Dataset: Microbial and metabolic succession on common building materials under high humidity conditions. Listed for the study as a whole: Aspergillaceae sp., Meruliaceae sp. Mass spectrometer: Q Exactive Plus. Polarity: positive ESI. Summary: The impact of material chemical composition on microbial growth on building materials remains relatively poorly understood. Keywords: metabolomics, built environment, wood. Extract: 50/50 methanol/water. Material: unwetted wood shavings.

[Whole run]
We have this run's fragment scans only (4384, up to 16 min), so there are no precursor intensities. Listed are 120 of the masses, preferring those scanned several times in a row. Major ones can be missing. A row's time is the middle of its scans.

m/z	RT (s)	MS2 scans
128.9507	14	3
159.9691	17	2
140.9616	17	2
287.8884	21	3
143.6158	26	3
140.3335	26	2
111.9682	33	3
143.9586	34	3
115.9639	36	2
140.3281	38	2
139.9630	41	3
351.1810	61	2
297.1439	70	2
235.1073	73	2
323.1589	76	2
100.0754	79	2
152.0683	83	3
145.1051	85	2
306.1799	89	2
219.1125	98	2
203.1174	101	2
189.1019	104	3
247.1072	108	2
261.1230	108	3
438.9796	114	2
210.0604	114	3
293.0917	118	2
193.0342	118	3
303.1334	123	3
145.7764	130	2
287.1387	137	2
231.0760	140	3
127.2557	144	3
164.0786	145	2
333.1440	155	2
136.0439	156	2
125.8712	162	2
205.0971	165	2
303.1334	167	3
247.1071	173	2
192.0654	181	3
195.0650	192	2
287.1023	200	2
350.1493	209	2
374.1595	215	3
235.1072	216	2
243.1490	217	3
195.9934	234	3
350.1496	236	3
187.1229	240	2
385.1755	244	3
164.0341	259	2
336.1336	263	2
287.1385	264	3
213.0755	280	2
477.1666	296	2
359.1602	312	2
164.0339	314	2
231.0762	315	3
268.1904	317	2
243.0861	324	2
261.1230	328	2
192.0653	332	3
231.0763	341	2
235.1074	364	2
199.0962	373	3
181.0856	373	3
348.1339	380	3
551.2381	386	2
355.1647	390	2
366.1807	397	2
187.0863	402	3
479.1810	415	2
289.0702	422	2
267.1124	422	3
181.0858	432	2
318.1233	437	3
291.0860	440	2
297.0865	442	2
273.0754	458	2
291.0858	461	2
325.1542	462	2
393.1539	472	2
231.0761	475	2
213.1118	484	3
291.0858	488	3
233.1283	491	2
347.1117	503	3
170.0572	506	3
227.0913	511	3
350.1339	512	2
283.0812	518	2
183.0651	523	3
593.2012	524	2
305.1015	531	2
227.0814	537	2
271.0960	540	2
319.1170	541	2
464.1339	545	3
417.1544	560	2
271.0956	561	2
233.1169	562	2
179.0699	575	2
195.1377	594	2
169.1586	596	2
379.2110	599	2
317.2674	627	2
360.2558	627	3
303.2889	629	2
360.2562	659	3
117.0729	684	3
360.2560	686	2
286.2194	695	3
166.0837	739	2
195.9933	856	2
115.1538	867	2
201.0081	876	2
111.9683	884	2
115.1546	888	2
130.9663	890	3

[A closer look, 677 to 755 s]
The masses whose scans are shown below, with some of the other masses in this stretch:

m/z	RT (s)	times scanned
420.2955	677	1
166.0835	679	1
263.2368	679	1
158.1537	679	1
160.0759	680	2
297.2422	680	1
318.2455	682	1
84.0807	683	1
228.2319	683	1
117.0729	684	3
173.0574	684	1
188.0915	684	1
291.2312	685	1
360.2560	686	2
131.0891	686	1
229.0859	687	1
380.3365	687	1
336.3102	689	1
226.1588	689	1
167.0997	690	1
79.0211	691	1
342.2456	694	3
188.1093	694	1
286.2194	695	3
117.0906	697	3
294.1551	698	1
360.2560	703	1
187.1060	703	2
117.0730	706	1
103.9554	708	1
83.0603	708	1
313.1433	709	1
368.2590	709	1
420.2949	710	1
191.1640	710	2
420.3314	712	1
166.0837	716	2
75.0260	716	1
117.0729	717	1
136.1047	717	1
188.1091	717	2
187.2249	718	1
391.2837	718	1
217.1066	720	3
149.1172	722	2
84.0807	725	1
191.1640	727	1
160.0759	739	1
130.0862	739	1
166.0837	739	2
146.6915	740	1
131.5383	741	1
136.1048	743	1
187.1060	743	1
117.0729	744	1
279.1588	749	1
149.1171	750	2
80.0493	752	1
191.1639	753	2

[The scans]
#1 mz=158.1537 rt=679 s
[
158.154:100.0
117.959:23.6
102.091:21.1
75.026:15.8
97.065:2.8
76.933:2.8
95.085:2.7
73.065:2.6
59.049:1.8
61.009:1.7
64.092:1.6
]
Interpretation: C9H20NO+; most likely C9H19NO as [M+H]+. No structure assigned.

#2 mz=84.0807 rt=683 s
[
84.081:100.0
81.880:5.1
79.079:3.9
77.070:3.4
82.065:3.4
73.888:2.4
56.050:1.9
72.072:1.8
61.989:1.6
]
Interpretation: C5H10N+; most likely C5H9N as [M+H]+. No structure assigned.

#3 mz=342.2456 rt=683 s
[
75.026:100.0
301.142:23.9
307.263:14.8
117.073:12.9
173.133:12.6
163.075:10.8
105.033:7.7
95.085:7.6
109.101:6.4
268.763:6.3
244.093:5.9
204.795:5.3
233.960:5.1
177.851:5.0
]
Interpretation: Candidate ion formulas, none certain: C19H36NO2S+, score 0.52. The first would be C19H35NO2S as [M+H]+. Assuming C19H36NO2S+: assigned product ions: 173.133 C13H17+, 163.075 C10H11O2+, 117.073 C6H13S+, 109.101 C8H13+, 105.033 C7H5O+, 95.085 C7H11+, 75.026 C3H7S+.

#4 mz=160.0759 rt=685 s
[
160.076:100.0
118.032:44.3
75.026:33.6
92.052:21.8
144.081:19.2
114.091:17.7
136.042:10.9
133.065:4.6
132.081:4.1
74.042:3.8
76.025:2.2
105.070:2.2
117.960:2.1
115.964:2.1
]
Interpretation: The ion is C10H10NO+. This ion alone may not settle the call.

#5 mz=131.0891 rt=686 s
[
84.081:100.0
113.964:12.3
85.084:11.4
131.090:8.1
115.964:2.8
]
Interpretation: C6H12NO2+; most likely C6H11NO2 as [M+H]+. No structure assigned. Confidence 0.89. Likely class: Carboxylic acids and derivatives. The selected precursor is its M+1 isotope peak.

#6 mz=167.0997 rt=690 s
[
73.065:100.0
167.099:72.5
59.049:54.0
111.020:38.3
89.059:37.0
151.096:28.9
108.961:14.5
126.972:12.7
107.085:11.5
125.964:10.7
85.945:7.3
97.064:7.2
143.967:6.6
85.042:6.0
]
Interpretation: Unknown.

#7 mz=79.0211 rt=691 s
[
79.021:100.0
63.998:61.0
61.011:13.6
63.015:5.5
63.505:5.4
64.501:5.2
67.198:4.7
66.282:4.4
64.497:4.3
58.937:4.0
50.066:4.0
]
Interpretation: [M+H]+ of C2H6OS, probably Dimethyl sulfoxide, C[S+](C)[O-]. Confidence 0.88. Likely class: Sulfoxides.
Assigned peaks: 79.021: C2H7OS+ precursor | 61.011: C2H5S+ (loss of H2O)
Chance of each structure for C2H6OS [M+H]+: Dimethyl sulfoxide, C[S+](C)[O-]: 0.88 | 2-Mercaptoethanol, OCCS: 0.04 | other: 0.08

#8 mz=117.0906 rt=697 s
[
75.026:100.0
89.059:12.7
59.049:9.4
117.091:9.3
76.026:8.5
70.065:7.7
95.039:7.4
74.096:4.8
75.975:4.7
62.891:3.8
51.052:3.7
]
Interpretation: The ion is C6H13O2+. This ion alone may not settle the call. Some main peaks are unassigned, so the spectrum may be mixed.

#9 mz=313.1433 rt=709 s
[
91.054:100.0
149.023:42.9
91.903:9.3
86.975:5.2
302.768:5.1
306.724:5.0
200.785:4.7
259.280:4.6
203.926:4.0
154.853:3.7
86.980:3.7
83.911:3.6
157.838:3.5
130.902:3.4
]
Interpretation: [M+H]+ of C19H20O4; probably Benzyl butyl phthalate, CCCCOC(=O)c1ccccc1C(=O)OCc1ccccc1 or a near isomer. Confidence 0.84. Likely class: Benzene and substituted derivatives.
Assigned peaks: 149.023: C8H5O3+ | 91.054: C7H7+
Chance of each structure for C19H20O4 [M+H]+: Benzyl butyl phthalate, CCCCOC(=O)c1ccccc1C(=O)OCc1ccccc1: 0.27 | 1-O-benzyl 2-O-(2-methylpropyl) benzene-1,2-dicarboxylate, CC(C)COC(=O)c1ccccc1C(=O)OCc1ccccc1: 0.03 | other: 0.70

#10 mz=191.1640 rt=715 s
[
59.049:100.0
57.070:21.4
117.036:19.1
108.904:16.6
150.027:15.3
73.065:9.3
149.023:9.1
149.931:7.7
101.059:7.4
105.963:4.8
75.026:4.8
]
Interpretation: C10H23O3+; most likely C10H22O3 as [M+H]+. No structure assigned. Confidence 0.97. Likely class: Organooxygen compounds.
Assigned peaks: 101.059: C5H9O2+ | 73.065: C4H9O+ | 59.049: C3H7O+ | 57.070: C4H9+
Chance of each structure for C10H22O3 [M+H]+: 1-(1-butoxypropan-2-yloxy)propan-2-ol, CCCCOCC(C)OCC(C)O: 0.17 | 3-(3-butoxypropoxy)propan-1-ol, CCCCOCCCOCCCO (in silico): 0.03 | other: 0.80

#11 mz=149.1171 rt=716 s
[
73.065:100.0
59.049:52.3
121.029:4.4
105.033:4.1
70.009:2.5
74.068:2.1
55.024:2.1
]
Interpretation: C7H17O3+; most likely C7H16O3 as [M+H]+. No structure assigned. Confidence 0.96. Likely class: Organooxygen compounds.
Assigned peaks: 73.065: C4H9O+ (loss of C3H8O2) | 59.049: C3H7O+ (loss of C4H10O2)

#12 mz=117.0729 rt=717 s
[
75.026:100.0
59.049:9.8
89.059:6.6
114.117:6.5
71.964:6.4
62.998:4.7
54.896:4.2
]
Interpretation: The ion is C6H13S+. This ion alone may not settle the call. Confidence 0.96.
Assigned peaks: 75.026: C3H7S+ (loss of C3H6)

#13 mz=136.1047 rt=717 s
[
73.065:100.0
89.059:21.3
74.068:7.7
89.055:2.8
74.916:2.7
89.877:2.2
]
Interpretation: [M+H]+ of C6H14O3, probably 2-(2-Ethoxyethoxy)ethanol, CCOCCOCCO. Confidence 0.76. Likely class: Organooxygen compounds. The selected precursor is its M+1 isotope peak.

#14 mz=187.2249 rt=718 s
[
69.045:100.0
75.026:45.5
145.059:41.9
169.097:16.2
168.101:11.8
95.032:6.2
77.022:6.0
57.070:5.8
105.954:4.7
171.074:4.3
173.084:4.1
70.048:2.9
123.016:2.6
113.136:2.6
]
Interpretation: Unassigned.

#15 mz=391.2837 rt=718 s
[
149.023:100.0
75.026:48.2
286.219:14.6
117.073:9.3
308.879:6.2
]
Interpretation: Tentative composition C24H39O4+. Confidence 0.89.
Assigned peaks: 149.023: C8H5O3+
Chance of each structure for C24H38O4 [M+H]+: Diisooctyl phthalate, CC(C)CCCCCOC(=O)c1ccccc1C(=O)OCCCCCC(C)C: 0.07 | Dioctyl Phthalate, CCCCCCCCOC(=O)c1ccccc1C(=O)OCCCCCCCC: 0.06 | Di-n-2-propylpentylphthalate, CCCC(CCC)COC(=O)c1ccccc1C(=O)OCC(CCC)CCC: 0.05 | other: 0.82

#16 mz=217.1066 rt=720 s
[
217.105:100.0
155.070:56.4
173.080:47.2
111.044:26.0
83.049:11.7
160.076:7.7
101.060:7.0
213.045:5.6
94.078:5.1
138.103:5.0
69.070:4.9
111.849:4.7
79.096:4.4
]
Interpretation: Candidate ion formulas, none certain: C10H17O5+, score 0.72. The first would be C10H16O5 as [M+H]+. Assuming C10H17O5+: assigned ions: 173.080 C8H13O4+, 155.070 C8H11O3+, 111.044 C6H7O2+, 101.060 C5H9O2+, 83.049 C5H7O+, 69.070 C5H9+.

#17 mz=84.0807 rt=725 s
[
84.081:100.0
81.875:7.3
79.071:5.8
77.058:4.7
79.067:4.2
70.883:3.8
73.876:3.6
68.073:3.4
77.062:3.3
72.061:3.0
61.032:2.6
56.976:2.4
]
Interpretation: Tentative composition C5H10N+.

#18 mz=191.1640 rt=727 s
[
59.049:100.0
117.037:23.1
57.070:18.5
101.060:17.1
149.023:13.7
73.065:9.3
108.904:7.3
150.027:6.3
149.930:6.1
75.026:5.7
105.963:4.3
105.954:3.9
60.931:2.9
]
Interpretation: C10H23O3+; most likely C10H22O3 as [M+H]+. No structure assigned. Confidence 0.97. Likely class: Organooxygen compounds.
Assigned peaks: 101.060: C5H9O2+ | 73.065: C4H9O+ | 59.049: C3H7O+ | 57.070: C4H9+
Chance of each structure for C10H22O3 [M+H]+: 1-(1-butoxypropan-2-yloxy)propan-2-ol, CCCCOCC(C)OCC(C)O: 0.17 | 3-(3-butoxypropoxy)propan-1-ol, CCCCOCCCOCCCO (in silico): 0.03 | other: 0.80

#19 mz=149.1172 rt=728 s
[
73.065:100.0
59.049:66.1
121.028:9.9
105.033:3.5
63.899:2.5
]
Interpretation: C7H17O3+; most likely C7H16O3 as [M+H]+. No structure assigned. Confidence 0.98. Likely class: Organooxygen compounds.
Assigned peaks: 73.065: C4H9O+ (loss of C3H8O2) | 59.049: C3H7O+ (loss of C4H10O2)
Chance of each structure for C7H16O3 [M+H]+: 1-(1-methoxypropan-2-yloxy)propan-2-ol, COCC(C)OCC(C)O: 0.21 | 2-(2-methoxypropoxy)propan-1-ol, COC(C)COC(C)CO: 0.03 | other: 0.76

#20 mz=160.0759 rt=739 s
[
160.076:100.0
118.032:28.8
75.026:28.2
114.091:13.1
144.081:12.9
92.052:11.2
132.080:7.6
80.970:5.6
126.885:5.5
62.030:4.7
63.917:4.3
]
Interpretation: Mass differences fit CO to 132.080. By mass alone: 144.081 C10H10N+, 132.080 C9H10N+.

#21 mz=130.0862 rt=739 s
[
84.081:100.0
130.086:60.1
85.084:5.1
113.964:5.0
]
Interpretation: C6H12NO2+; most likely C6H11NO2 as [M+H]+. No structure assigned. Confidence 0.94.
Assigned peaks: 130.086: C6H12NO2+ precursor | 84.081: C5H10N+ (loss of CH2O2)

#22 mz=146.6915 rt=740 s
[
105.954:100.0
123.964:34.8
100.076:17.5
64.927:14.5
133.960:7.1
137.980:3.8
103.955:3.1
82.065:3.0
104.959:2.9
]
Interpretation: Reads as inorganic or metal-containing ion. Confidence 0.80.

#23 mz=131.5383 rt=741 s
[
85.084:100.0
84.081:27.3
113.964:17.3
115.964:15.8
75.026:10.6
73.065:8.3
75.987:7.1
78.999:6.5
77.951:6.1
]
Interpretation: Unknown.

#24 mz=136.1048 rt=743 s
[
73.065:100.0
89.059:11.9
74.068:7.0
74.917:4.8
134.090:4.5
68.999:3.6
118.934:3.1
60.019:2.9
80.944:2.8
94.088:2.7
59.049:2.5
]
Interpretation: [M+H]+ of C6H14O3, probably 2-(2-Ethoxyethoxy)ethanol, CCOCCOCCO. Confidence 0.76. Likely class: Organooxygen compounds. The selected precursor is its M+1 isotope peak.

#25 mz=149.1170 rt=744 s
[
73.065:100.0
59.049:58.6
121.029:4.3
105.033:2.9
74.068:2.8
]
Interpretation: C7H17O3+; most likely C7H16O3 as [M+H]+. No structure assigned. Confidence 0.96. Likely class: Organooxygen compounds.
Assigned peaks: 73.065: C4H9O+ (loss of C3H8O2) | 59.049: C3H7O+ (loss of C4H10O2)

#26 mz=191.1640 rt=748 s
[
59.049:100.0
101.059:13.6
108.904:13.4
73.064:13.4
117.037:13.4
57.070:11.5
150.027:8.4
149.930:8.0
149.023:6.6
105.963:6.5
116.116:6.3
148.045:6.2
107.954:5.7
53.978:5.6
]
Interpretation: C10H23O3+; most likely C10H22O3 as [M+H]+. No structure assigned. Confidence 0.95. Likely class: Organooxygen compounds.
Assigned peaks: 101.059: C5H9O2+ | 73.064: C4H9O+ | 59.049: C3H7O+ | 57.070: C4H9+
Chance of each structure for C10H22O3 [M+H]+: 1-(1-butoxypropan-2-yloxy)propan-2-ol, CCCCOCC(C)OCC(C)O: 0.17 | 3-(3-butoxypropoxy)propan-1-ol, CCCCOCCCOCCCO (in silico): 0.03 | other: 0.80

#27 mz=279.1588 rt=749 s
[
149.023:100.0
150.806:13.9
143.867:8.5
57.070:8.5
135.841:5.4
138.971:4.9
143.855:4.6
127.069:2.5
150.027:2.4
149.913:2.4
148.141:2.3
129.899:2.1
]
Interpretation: C16H23O4+; most likely C16H22O4 as [M+H]+. No structure assigned. Confidence 0.83. Likely class: Benzene and substituted derivatives.
Assigned peaks: 149.023: C8H5O3+ | 57.070: C4H9+
Chance of each structure for C16H22O4 [M+H]+: Dibutyl phthalate, CCCCOC(=O)c1ccccc1C(=O)OCCCC: 0.44 | Diisobutyl phthalate, CC(C)COC(=O)c1ccccc1C(=O)OCC(C)C: 0.10 | Octyl hydrogen phthalate, CCCCCCCCOC(=O)c1ccccc1C(=O)O: 0.05 | Butyl isobutyl phthalate, CCCCOC(=O)c1ccccc1C(=O)OCC(C)C: 0.04 | other: 0.37

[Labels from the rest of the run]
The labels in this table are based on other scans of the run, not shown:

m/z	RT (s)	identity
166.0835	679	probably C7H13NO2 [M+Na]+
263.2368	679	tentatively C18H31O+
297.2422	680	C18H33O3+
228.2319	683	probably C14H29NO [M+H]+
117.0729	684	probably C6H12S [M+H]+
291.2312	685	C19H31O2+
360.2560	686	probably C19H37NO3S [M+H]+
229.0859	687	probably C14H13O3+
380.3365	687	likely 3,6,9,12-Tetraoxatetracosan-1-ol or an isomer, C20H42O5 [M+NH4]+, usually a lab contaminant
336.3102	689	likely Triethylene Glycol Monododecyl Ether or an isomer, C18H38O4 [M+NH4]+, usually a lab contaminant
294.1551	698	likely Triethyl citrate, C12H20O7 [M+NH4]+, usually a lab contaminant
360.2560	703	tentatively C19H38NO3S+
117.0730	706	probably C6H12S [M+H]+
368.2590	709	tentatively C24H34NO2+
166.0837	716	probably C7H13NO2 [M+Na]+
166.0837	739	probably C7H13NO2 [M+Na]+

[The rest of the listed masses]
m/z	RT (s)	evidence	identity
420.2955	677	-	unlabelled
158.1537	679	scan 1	probably C9H19NO [M+H]+
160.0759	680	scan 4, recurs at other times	probably C10H10NO+ (perhaps background, or a peak's tail)
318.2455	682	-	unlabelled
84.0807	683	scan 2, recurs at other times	probably C5H9N [M+H]+ (perhaps background, or a peak's tail)
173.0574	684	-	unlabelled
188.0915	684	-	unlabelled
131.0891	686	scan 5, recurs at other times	perhaps an isotope peak of C6H12NO2+ (perhaps background, or a peak's tail)
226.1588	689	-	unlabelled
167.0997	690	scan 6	unlabelled
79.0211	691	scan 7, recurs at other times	likely Dimethyl sulfoxide, C2H6OS [M+H]+, usually a lab contaminant (perhaps background, or a peak's tail)
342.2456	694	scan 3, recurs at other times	unlabelled (perhaps background, or a peak's tail)
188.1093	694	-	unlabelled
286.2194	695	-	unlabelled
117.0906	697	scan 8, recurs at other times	probably C6H13O2+ (the spectrum may be mixed) (perhaps background, or a peak's tail)
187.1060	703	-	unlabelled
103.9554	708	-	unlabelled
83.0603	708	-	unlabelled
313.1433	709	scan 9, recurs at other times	likely Benzyl butyl phthalate or an isomer, C19H20O4 [M+H]+, usually a lab contaminant (perhaps background, or a peak's tail)
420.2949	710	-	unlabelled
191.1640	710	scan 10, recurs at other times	probably C10H22O3 [M+H]+ (perhaps background, or a peak's tail)
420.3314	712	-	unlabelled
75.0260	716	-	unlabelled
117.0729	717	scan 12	probably C6H13S+
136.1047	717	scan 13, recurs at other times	perhaps an isotope peak of C6H15O3+ (perhaps background, or a peak's tail)
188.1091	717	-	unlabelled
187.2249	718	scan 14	unlabelled
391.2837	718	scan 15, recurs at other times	tentatively C24H39O4+ (perhaps background, or a peak's tail)
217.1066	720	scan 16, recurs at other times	unlabelled (perhaps background, or a peak's tail)
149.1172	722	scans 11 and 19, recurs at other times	probably C7H16O3 [M+H]+ (perhaps background, or a peak's tail)
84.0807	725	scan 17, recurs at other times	tentatively C5H10N+ (perhaps background, or a peak's tail)
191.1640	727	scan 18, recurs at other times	probably C10H22O3 [M+H]+ (perhaps background, or a peak's tail)
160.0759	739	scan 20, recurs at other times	unlabelled (perhaps background, or a peak's tail)
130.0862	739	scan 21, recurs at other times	probably C6H11NO2 [M+H]+ (perhaps background, or a peak's tail)
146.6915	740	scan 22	probably an inorganic or metal-containing ion
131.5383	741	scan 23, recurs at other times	unlabelled (perhaps background, or a peak's tail)
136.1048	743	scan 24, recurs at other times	perhaps an isotope peak of C6H15O3+ (perhaps background, or a peak's tail)
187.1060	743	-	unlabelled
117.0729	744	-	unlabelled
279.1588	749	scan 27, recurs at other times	probably C16H22O4 [M+H]+ (perhaps background, or a peak's tail)
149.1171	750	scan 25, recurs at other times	probably C7H16O3 [M+H]+ (perhaps background, or a peak's tail)
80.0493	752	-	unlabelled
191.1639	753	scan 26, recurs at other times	probably C10H22O3 [M+H]+ (perhaps background, or a peak's tail)